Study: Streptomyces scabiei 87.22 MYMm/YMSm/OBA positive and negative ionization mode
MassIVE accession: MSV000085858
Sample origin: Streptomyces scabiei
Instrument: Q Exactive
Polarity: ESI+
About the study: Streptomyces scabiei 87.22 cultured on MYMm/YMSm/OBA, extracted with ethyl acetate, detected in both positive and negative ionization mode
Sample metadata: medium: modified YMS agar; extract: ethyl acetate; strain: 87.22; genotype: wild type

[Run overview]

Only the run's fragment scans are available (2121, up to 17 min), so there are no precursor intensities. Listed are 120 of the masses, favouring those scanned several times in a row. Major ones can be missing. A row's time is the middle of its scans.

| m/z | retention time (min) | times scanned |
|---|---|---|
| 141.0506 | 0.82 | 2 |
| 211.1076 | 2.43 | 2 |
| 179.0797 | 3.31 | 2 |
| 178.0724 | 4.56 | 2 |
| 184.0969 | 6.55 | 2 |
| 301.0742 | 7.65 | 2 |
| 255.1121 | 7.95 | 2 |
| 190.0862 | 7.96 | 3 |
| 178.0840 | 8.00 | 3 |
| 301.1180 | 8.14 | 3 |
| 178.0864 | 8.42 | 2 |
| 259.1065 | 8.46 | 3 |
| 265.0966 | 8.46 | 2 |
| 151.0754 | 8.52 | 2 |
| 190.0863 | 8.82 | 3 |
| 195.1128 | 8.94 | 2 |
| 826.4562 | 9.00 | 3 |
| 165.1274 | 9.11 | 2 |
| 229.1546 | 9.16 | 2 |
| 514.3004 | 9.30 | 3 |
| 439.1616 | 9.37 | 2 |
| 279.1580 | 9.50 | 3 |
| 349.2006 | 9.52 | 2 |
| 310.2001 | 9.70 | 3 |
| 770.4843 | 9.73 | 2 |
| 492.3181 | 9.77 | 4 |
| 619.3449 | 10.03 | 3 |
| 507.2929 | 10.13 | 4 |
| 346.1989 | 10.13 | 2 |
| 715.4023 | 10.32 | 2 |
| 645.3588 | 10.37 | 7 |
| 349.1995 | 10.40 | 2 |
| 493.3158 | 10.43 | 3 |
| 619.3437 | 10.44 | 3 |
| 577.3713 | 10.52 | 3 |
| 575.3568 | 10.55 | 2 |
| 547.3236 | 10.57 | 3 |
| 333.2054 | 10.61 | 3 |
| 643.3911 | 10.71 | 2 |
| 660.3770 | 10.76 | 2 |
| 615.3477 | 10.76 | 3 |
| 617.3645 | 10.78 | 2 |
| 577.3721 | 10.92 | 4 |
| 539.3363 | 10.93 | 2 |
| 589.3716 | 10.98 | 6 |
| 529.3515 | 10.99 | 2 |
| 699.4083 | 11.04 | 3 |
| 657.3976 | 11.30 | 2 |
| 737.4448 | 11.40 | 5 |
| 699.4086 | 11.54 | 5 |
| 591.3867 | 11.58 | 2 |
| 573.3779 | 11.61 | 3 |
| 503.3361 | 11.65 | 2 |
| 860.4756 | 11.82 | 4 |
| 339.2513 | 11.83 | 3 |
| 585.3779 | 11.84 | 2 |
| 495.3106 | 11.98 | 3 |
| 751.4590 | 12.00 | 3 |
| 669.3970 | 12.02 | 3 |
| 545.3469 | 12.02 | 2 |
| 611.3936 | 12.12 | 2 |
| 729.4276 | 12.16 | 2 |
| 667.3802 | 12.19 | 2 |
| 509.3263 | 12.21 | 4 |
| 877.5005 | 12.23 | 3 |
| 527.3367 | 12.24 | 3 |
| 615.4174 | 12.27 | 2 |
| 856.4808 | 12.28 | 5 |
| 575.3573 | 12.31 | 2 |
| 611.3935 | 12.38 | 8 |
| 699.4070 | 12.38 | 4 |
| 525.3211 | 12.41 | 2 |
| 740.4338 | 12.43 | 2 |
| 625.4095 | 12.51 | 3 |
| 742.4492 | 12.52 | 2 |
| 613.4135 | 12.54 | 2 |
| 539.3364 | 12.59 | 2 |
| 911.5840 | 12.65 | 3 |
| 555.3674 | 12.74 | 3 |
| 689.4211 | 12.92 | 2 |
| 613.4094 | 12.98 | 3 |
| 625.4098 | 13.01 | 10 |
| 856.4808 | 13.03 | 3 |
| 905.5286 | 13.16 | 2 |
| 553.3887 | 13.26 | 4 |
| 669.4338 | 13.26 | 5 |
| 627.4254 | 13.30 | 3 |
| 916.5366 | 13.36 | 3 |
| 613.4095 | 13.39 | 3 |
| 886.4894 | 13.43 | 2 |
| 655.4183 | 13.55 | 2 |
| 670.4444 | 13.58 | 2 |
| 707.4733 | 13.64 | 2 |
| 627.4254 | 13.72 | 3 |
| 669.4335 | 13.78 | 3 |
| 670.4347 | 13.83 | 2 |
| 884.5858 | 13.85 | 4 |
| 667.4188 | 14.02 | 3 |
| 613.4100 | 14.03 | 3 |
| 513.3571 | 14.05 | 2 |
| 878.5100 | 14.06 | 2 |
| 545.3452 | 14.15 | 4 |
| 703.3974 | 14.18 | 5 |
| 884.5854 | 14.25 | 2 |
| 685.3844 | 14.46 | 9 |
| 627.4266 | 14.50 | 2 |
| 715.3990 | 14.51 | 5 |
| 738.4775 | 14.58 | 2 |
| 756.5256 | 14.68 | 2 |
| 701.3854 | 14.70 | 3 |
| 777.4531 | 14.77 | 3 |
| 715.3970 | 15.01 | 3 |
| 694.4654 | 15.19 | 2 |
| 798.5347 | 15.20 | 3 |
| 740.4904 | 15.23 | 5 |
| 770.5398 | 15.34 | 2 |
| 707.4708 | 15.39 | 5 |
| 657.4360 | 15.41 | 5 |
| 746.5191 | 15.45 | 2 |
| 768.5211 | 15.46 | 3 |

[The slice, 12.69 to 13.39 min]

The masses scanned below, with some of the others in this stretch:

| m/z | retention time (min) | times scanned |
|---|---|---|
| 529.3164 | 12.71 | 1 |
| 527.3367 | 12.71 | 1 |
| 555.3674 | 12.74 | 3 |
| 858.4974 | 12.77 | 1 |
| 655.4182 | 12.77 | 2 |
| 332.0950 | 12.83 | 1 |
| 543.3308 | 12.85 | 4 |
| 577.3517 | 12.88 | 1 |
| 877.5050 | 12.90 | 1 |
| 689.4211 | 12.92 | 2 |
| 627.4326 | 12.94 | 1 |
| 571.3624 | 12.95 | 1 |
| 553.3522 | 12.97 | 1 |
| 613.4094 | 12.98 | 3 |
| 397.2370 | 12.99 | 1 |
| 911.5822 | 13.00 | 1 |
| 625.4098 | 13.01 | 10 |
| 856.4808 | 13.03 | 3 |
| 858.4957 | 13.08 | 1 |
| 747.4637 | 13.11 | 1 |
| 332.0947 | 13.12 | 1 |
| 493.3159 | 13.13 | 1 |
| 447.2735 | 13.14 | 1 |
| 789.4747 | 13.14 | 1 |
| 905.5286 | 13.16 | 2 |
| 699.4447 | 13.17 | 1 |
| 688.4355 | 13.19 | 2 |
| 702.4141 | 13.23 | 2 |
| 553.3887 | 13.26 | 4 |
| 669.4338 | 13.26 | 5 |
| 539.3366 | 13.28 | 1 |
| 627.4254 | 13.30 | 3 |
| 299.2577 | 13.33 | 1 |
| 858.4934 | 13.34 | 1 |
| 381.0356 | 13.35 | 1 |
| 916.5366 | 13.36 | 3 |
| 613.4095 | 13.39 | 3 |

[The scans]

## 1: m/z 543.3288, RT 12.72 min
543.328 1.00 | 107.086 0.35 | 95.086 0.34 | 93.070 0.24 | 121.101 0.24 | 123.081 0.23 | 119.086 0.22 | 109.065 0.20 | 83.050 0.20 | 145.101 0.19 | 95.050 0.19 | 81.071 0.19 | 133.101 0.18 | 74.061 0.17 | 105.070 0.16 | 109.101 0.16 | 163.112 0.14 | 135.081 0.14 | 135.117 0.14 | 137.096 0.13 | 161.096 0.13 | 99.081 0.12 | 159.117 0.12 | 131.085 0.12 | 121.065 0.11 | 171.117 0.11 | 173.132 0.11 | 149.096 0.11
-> Low-mass fragments fit 173.132 C13H17+, 163.112 C11H15O+, 159.117 C12H15+, 149.096 C10H13O+, 145.101 C11H13+, 137.096 C9H13O+, 135.117 C10H15+, 135.081 C9H11O+, 133.101 C10H13+, 131.085 C10H11+, 123.081 C8H11O+, 121.101 C9H13+, 121.065 C8H9O+, 119.086 C9H11+, 109.101 C8H13+, 109.065 C7H9O+, 107.086 C8H11+, 105.070 C8H9+, 99.081 C6H11O+, 95.086 C7H11+, 95.050 C6H7O+, 93.070 C7H9+.

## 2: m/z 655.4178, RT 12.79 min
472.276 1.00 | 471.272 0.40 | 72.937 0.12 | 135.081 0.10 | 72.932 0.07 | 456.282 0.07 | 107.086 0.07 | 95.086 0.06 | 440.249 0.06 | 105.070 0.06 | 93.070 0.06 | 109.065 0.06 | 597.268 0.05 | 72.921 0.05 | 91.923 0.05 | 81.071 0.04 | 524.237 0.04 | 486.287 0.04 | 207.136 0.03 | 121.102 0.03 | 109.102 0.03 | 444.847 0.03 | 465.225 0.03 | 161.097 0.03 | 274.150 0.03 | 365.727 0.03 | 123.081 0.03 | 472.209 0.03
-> Low-mass fragments fit 135.081 C9H11O+, 109.065 C7H9O+, 107.086 C8H11+, 105.070 C8H9+, 93.070 C7H9+.

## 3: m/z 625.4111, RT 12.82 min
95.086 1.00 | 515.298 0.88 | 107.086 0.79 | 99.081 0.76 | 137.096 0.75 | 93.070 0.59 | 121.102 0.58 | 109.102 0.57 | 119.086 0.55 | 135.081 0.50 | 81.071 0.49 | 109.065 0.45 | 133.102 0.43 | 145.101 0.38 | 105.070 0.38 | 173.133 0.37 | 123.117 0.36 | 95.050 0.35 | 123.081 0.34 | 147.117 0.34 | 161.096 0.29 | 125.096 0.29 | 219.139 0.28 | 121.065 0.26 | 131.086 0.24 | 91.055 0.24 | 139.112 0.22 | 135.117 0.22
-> Low-mass fragments fit 173.133 C13H17+, 161.096 C11H13O+, 147.117 C11H15+, 145.101 C11H13+, 139.112 C9H15O+, 137.096 C9H13O+, 135.117 C10H15+, 135.081 C9H11O+, 133.102 C10H13+, 131.086 C10H11+, 125.096 C8H13O+, 123.117 C9H15+, 123.081 C8H11O+, 121.102 C9H13+, 121.065 C8H9O+, 119.086 C9H11+, 109.102 C8H13+, 109.065 C7H9O+, 107.086 C8H11+, 105.070 C8H9+, 99.081 C6H11O+, 95.086 C7H11+, 95.050 C6H7O+, 93.070 C7H9+, 91.055 C7H7+. Often a marker: 91.055 (benzyl or tropylium); isomers are possible.

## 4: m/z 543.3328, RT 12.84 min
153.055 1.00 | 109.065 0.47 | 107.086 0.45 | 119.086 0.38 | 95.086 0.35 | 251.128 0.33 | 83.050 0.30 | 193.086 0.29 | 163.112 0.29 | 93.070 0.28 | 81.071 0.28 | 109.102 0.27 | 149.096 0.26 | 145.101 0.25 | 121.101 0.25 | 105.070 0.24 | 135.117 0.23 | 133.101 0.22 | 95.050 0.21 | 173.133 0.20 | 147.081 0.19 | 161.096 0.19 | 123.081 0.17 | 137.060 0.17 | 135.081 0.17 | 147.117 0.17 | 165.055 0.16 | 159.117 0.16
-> Ion C32H47O7+, likely [M+H]+ of C32H46O7; structure open.
Fragment ions: 81.071 C6H9+ | 83.050 C5H7O+ | 93.070 C7H9+ | 95.050 C6H7O+ | 95.086 C7H11+ | 105.070 C8H9+ | 107.086 C8H11+ | 109.065 C7H9O+ | 109.102 C8H13+ | 119.086 C9H11+ | 121.101 C9H13+ | 123.081 C8H11O+ | 133.101 C10H13+ | 135.081 C9H11O+ | 135.117 C10H15+ | 137.060 C8H9O2+ | 145.101 C11H13+ | 147.081 C10H11O+ | 147.117 C11H15+ | 149.096 C10H13O+ | 153.055 C8H9O3+ | 159.117 C12H15+ | 161.096 C11H13O+ | 163.112 C11H15O+ | 165.055 C9H9O3+ | 173.133 C13H17+ | 193.086 C11H13O3+ | 251.128 C14H19O4+

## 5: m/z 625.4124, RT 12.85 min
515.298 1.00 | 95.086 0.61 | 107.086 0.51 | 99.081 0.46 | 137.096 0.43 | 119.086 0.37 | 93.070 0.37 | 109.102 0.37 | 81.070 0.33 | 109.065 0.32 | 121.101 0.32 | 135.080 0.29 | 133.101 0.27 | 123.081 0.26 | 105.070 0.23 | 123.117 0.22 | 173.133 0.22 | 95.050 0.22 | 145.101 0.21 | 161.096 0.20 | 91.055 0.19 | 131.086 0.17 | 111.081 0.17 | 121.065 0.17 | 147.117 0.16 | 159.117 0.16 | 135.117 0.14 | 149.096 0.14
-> Low-mass fragments fit 173.133 C13H17+, 159.117 C12H15+, 149.096 C10H13O+, 147.117 C11H15+, 145.101 C11H13+, 137.096 C9H13O+, 135.117 C10H15+, 135.080 C9H11O+, 133.101 C10H13+, 131.086 C10H11+, 123.117 C9H15+, 123.081 C8H11O+, 121.101 C9H13+, 121.065 C8H9O+, 119.086 C9H11+, 111.081 C7H11O+, 109.102 C8H13+, 109.065 C7H9O+, 107.086 C8H11+, 105.070 C8H9+, 99.081 C6H11O+, 95.086 C7H11+, 95.050 C6H7O+, 93.070 C7H9+, 91.055 C7H7+, 81.070 C6H9+. Often a marker: 91.055 (benzyl or tropylium); isomers are possible.

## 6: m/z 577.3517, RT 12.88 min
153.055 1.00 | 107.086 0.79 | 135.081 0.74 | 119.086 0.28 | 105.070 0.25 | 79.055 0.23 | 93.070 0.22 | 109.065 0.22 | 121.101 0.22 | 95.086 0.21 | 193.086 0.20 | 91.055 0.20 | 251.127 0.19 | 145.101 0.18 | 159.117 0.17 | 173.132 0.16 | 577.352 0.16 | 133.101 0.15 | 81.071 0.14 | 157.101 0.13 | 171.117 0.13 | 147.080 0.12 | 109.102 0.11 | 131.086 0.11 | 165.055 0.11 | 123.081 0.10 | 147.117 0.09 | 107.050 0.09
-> Formula candidates: C36H49O6+, score 0.75. Under C36H49O6+: assigned ions: 193.086 C11H13O3+, 173.132 C13H17+, 171.117 C13H15+, 165.055 C9H9O3+, 159.117 C12H15+, 157.101 C12H13+, 153.055 C8H9O3+, 147.117 C11H15+, 147.080 C10H11O+, 145.101 C11H13+, 135.081 C9H11O+, 133.101 C10H13+, 131.086 C10H11+, 123.081 C8H11O+, 121.101 C9H13+, 119.086 C9H11+, 109.102 C8H13+, 109.065 C7H9O+, 107.086 C8H11+, 107.050 C7H7O+, 105.070 C8H9+, 95.086 C7H11+, 93.070 C7H9+, 91.055 C7H7+, 81.071 C6H9+, 79.055 C6H7+. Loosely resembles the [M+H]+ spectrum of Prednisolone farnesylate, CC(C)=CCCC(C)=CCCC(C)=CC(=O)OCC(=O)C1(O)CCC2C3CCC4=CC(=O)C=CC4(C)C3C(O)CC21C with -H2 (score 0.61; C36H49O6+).

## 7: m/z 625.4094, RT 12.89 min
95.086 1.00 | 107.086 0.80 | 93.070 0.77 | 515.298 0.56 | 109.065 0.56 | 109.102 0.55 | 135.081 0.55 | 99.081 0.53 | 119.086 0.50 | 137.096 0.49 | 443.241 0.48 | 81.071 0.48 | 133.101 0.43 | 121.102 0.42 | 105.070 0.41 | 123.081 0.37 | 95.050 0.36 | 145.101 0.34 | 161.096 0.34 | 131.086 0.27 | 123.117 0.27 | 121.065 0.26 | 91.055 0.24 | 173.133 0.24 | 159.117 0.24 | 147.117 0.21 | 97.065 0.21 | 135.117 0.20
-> Formula candidates: C38H57O7+, score 0.65. If right, neutral C38H56O7, [M+H]+. Under C38H57O7+: fragments: 173.133 C13H17+, 161.096 C11H13O+, 159.117 C12H15+, 147.117 C11H15+, 145.101 C11H13+, 137.096 C9H13O+, 135.117 C10H15+, 135.081 C9H11O+, 133.101 C10H13+, 131.086 C10H11+, 123.117 C9H15+, 123.081 C8H11O+, 121.102 C9H13+, 121.065 C8H9O+, 119.086 C9H11+, 109.102 C8H13+, 109.065 C7H9O+, 107.086 C8H11+, 105.070 C8H9+, 99.081 C6H11O+, 97.065 C6H9O+, 95.086 C7H11+, 95.050 C6H7O+, 93.070 C7H9+, 91.055 C7H7+, 81.071 C6H9+.

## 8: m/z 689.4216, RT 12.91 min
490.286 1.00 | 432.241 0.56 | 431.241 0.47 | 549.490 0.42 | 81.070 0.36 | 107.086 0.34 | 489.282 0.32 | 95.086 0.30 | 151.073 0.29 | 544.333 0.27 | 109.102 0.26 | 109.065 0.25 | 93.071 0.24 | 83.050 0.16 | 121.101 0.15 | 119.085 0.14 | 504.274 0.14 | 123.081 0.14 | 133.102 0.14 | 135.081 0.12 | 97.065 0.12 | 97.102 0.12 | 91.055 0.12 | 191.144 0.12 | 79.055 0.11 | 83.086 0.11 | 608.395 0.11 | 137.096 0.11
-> Low-mass fragments fit 137.096 C9H13O+, 133.102 C10H13+, 123.081 C8H11O+, 121.101 C9H13+, 109.102 C8H13+, 109.065 C7H9O+, 107.086 C8H11+, 97.102 C7H13+, 97.065 C6H9O+, 83.086 C6H11+, 83.050 C5H7O+, 81.070 C6H9+, 79.055 C6H7+.

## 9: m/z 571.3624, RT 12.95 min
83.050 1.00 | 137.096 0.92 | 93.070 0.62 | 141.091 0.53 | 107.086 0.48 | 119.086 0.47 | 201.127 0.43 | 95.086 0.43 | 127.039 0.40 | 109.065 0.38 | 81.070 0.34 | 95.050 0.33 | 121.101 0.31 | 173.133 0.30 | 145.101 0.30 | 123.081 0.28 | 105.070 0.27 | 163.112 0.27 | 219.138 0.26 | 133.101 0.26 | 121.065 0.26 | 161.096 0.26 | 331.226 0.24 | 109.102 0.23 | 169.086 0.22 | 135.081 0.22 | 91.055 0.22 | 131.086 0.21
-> Ion C34H51O7+, likely [M+H]+ of C34H50O7; structure open.
Fragment ions: 81.070 C6H9+ | 83.050 C5H7O+ | 91.055 C7H7+ | 93.070 C7H9+ | 95.050 C6H7O+ | 95.086 C7H11+ | 105.070 C8H9+ | 107.086 C8H11+ | 109.065 C7H9O+ | 109.102 C8H13+ | 119.086 C9H11+ | 121.065 C8H9O+ | 121.101 C9H13+ | 123.081 C8H11O+ | 127.039 C6H7O3+ | 131.086 C10H11+ | 133.101 C10H13+ | 135.081 C9H11O+ | 137.096 C9H13O+ | 141.091 C8H13O2+ | 145.101 C11H13+ | 161.096 C11H13O+ | 163.112 C11H15O+ | 169.086 C9H13O3+ | 173.133 C13H17+ | 201.127 C14H17O+ | 219.138 C14H19O2+

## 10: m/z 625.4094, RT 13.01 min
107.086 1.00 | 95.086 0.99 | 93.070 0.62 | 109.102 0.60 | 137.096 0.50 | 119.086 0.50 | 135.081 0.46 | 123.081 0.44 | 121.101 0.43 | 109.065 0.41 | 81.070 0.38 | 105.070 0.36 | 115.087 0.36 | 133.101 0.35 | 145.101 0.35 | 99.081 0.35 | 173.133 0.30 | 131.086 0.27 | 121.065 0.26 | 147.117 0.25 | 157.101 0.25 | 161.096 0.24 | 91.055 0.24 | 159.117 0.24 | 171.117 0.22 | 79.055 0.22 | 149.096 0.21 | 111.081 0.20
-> Low-mass fragments fit 173.133 C13H17+, 171.117 C13H15+, 159.117 C12H15+, 149.096 C10H13O+, 147.117 C11H15+, 145.101 C11H13+, 137.096 C9H13O+, 135.081 C9H11O+, 133.101 C10H13+, 131.086 C10H11+, 123.081 C8H11O+, 121.101 C9H13+, 121.065 C8H9O+, 119.086 C9H11+, 115.087 C5H11N2O+, 111.081 C7H11O+, 109.102 C8H13+, 109.065 C7H9O+, 107.086 C8H11+, 105.070 C8H9+, 99.081 C6H11O+, 95.086 C7H11+, 93.070 C7H9+, 91.055 C7H7+, 81.070 C6H9+. Often a marker: 91.055 (benzyl or tropylium); isomers are possible.

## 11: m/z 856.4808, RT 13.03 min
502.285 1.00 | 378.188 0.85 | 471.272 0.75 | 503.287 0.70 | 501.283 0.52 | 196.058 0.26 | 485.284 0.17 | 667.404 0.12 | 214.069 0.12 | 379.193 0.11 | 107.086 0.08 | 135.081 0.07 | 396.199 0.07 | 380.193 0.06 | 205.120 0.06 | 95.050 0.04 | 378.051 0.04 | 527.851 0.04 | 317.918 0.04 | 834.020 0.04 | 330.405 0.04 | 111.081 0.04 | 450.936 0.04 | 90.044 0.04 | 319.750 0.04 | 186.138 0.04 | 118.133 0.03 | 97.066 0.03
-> Low-mass fragments fit 135.081 C9H11O+, 107.086 C8H11+.

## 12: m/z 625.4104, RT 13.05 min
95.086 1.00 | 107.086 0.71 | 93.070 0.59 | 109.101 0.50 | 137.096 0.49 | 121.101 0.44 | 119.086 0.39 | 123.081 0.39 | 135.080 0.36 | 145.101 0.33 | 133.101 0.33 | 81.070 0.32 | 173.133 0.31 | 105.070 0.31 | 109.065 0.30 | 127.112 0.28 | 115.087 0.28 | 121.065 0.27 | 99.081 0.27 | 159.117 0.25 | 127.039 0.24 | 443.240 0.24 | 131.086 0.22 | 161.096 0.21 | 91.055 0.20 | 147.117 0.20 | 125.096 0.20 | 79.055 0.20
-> Low-mass fragments fit 173.133 C13H17+, 159.117 C12H15+, 147.117 C11H15+, 145.101 C11H13+, 137.096 C9H13O+, 135.080 C9H11O+, 133.101 C10H13+, 131.086 C10H11+, 127.112 C8H15O+, 127.039 C6H7O3+, 125.096 C8H13O+, 123.081 C8H11O+, 121.101 C9H13+, 121.065 C8H9O+, 119.086 C9H11+, 115.087 C5H11N2O+, 109.101 C8H13+, 109.065 C7H9O+, 107.086 C8H11+, 105.070 C8H9+, 99.081 C6H11O+, 95.086 C7H11+, 93.070 C7H9+, 91.055 C7H7+, 81.070 C6H9+. Often a marker: 91.055 (benzyl or tropylium); isomers are possible.

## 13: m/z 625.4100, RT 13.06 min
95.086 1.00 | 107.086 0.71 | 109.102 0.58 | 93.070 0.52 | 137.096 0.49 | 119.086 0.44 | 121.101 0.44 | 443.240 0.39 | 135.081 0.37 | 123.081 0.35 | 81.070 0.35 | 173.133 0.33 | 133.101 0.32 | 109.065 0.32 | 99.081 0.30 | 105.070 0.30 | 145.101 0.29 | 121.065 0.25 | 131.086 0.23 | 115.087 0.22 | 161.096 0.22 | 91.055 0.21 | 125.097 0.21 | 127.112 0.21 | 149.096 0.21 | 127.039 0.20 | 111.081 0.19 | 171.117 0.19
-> Low-mass fragments fit 173.133 C13H17+, 171.117 C13H15+, 149.096 C10H13O+, 145.101 C11H13+, 137.096 C9H13O+, 135.081 C9H11O+, 133.101 C10H13+, 131.086 C10H11+, 127.112 C8H15O+, 127.039 C6H7O3+, 125.097 C8H13O+, 123.081 C8H11O+, 121.101 C9H13+, 121.065 C8H9O+, 119.086 C9H11+, 115.087 C5H11N2O+, 111.081 C7H11O+, 109.102 C8H13+, 109.065 C7H9O+, 107.086 C8H11+, 105.070 C8H9+, 99.081 C6H11O+, 95.086 C7H11+, 93.070 C7H9+, 91.055 C7H7+, 81.070 C6H9+. Often a marker: 91.055 (benzyl or tropylium); isomers are possible.

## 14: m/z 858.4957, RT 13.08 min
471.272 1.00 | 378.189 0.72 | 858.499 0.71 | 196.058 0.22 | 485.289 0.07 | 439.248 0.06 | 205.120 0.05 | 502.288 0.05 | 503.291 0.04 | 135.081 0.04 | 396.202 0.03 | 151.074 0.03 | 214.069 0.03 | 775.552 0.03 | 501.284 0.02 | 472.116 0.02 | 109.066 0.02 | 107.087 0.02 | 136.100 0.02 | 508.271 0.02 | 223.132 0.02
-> Ion C45H73NNaO13+, likely [M+Na]+ of C45H73NO13; structure open.
Fragment ions: 196.058 C7H11NNaO4+ | 205.120 C11H18NaO2+ | 378.189 C18H29NNaO6+ | 439.248 C27H35O5+ | 471.272 C26H40NaO6+ | 502.288 C21H44NO12+ | 858.499 C45H73NNaO13+ (precursor)

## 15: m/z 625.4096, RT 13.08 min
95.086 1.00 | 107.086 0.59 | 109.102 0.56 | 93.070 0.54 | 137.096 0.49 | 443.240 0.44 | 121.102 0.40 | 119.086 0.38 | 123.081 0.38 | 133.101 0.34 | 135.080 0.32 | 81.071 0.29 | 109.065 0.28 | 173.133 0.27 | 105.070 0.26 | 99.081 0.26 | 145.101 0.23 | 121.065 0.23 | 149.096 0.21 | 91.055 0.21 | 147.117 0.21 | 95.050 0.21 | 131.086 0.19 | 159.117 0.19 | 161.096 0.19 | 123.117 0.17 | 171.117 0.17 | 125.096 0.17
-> Formula candidates: C38H57O7+, score 0.72. If right, neutral C38H56O7, [M+H]+. Under C38H57O7+: peaks explained: 173.133 C13H17+, 171.117 C13H15+, 161.096 C11H13O+, 159.117 C12H15+, 149.096 C10H13O+, 147.117 C11H15+, 145.101 C11H13+, 137.096 C9H13O+, 135.080 C9H11O+, 133.101 C10H13+, 131.086 C10H11+, 125.096 C8H13O+, 123.117 C9H15+, 123.081 C8H11O+, 121.102 C9H13+, 121.065 C8H9O+, 119.086 C9H11+, 109.102 C8H13+, 109.065 C7H9O+, 107.086 C8H11+, 105.070 C8H9+, 99.081 C6H11O+, 95.086 C7H11+, 95.050 C6H7O+, 93.070 C7H9+, 91.055 C7H7+, 81.071 C6H9+.

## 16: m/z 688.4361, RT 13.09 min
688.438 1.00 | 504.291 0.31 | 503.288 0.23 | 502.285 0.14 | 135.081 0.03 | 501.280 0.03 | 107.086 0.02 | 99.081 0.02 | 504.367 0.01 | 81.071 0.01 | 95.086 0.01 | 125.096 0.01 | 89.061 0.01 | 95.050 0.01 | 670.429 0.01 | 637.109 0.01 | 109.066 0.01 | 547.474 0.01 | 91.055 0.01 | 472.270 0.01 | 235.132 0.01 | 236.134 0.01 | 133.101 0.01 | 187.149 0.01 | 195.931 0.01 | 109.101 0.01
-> Low-mass fragments fit 135.081 C9H11O+, 107.086 C8H11+.

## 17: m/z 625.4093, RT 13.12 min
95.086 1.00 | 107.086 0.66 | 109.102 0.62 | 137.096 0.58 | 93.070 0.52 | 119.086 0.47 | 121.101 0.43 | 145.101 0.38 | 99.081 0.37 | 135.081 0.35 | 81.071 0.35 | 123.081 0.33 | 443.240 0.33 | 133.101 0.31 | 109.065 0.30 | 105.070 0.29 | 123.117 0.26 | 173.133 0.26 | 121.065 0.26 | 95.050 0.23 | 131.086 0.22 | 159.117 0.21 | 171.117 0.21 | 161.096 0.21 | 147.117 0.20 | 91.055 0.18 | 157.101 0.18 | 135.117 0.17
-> Formula candidates: C38H57O7+, score 0.75. If right, neutral C38H56O7, [M+H]+. Under C38H57O7+: peaks explained: 173.133 C13H17+, 171.117 C13H15+, 161.096 C11H13O+, 159.117 C12H15+, 157.101 C12H13+, 147.117 C11H15+, 145.101 C11H13+, 137.096 C9H13O+, 135.117 C10H15+, 135.081 C9H11O+, 133.101 C10H13+, 131.086 C10H11+, 123.117 C9H15+, 123.081 C8H11O+, 121.101 C9H13+, 121.065 C8H9O+, 119.086 C9H11+, 109.102 C8H13+, 109.065 C7H9O+, 107.086 C8H11+, 105.070 C8H9+, 99.081 C6H11O+, 95.086 C7H11+, 95.050 C6H7O+, 93.070 C7H9+, 91.055 C7H7+, 81.071 C6H9+.

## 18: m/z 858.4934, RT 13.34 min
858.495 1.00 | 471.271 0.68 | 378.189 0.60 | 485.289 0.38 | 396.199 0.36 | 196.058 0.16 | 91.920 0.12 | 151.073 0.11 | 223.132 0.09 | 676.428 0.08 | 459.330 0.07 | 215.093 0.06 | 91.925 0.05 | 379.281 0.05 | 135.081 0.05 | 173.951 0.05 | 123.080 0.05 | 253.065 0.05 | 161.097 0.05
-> Ion C45H73NNaO13+, likely [M+Na]+ of C45H73NO13; structure open.
Fragment ions: 123.080 C8H11O+ | 135.081 C9H11O+ | 151.073 C7H12NaO2+ | 161.097 C11H13O+ | 196.058 C7H11NNaO4+ | 215.093 C10H15O5+ | 223.132 C11H20NaO3+ | 378.189 C18H29NNaO6+ | 379.281 C21H40NaO4+ | 459.330 C23H48NaO7+ | 471.271 C26H40NaO6+ | 676.428 C34H62NO12+ | 858.495 C45H73NNaO13+ (precursor)

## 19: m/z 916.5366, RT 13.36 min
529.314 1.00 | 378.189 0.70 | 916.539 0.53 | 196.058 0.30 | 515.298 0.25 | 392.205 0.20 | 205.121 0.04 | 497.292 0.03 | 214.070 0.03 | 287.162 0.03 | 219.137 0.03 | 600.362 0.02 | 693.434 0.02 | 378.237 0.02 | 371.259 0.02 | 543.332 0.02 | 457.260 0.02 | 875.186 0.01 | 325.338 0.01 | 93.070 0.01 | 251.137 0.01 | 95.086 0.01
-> Ion formula probably C48H79NNaO14+.
Fragment ions: 196.058 C7H11NNaO4+ | 205.121 C11H18NaO2+ | 378.189 C18H29NNaO6+ | 392.205 C19H31NNaO6+ | 515.298 C28H44NaO7+ | 529.314 C29H46NaO7+ | 916.539 C48H79NNaO14+ (precursor)

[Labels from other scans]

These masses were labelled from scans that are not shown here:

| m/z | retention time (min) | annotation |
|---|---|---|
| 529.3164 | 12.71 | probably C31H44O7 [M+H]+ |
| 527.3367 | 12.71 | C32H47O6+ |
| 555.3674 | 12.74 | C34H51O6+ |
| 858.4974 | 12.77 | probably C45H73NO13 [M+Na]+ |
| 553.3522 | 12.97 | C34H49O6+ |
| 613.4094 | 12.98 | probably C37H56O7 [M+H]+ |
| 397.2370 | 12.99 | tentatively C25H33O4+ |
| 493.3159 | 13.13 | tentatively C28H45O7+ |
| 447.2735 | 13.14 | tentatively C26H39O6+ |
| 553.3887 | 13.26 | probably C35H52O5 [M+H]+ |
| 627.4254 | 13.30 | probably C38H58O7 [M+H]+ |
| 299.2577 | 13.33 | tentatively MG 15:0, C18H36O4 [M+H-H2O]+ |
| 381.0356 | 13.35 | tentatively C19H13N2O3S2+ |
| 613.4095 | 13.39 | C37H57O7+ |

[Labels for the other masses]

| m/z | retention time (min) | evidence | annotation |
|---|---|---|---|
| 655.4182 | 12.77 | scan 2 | unknown |
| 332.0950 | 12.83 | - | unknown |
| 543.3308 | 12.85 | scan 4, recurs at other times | probably C32H46O7 [M+H]+ (perhaps background, or a peak's tail) |
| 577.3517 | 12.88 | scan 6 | unknown |
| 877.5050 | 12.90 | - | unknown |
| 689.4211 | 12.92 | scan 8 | unknown |
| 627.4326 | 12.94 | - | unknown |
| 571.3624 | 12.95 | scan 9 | probably C34H50O7 [M+H]+ |
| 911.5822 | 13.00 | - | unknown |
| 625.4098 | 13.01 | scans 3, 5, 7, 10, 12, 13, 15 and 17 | unknown |
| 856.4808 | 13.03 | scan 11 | unknown |
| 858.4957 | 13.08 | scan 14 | probably C45H73NO13 [M+Na]+ |
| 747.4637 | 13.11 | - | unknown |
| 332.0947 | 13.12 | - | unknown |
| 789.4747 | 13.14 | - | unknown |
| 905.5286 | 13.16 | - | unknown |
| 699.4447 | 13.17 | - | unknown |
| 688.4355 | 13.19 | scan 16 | unknown |
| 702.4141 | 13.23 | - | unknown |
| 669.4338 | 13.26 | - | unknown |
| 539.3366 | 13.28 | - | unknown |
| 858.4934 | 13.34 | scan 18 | probably C45H73NO13 [M+Na]+ |
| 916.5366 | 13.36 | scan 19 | tentatively C48H79NNaO14+ |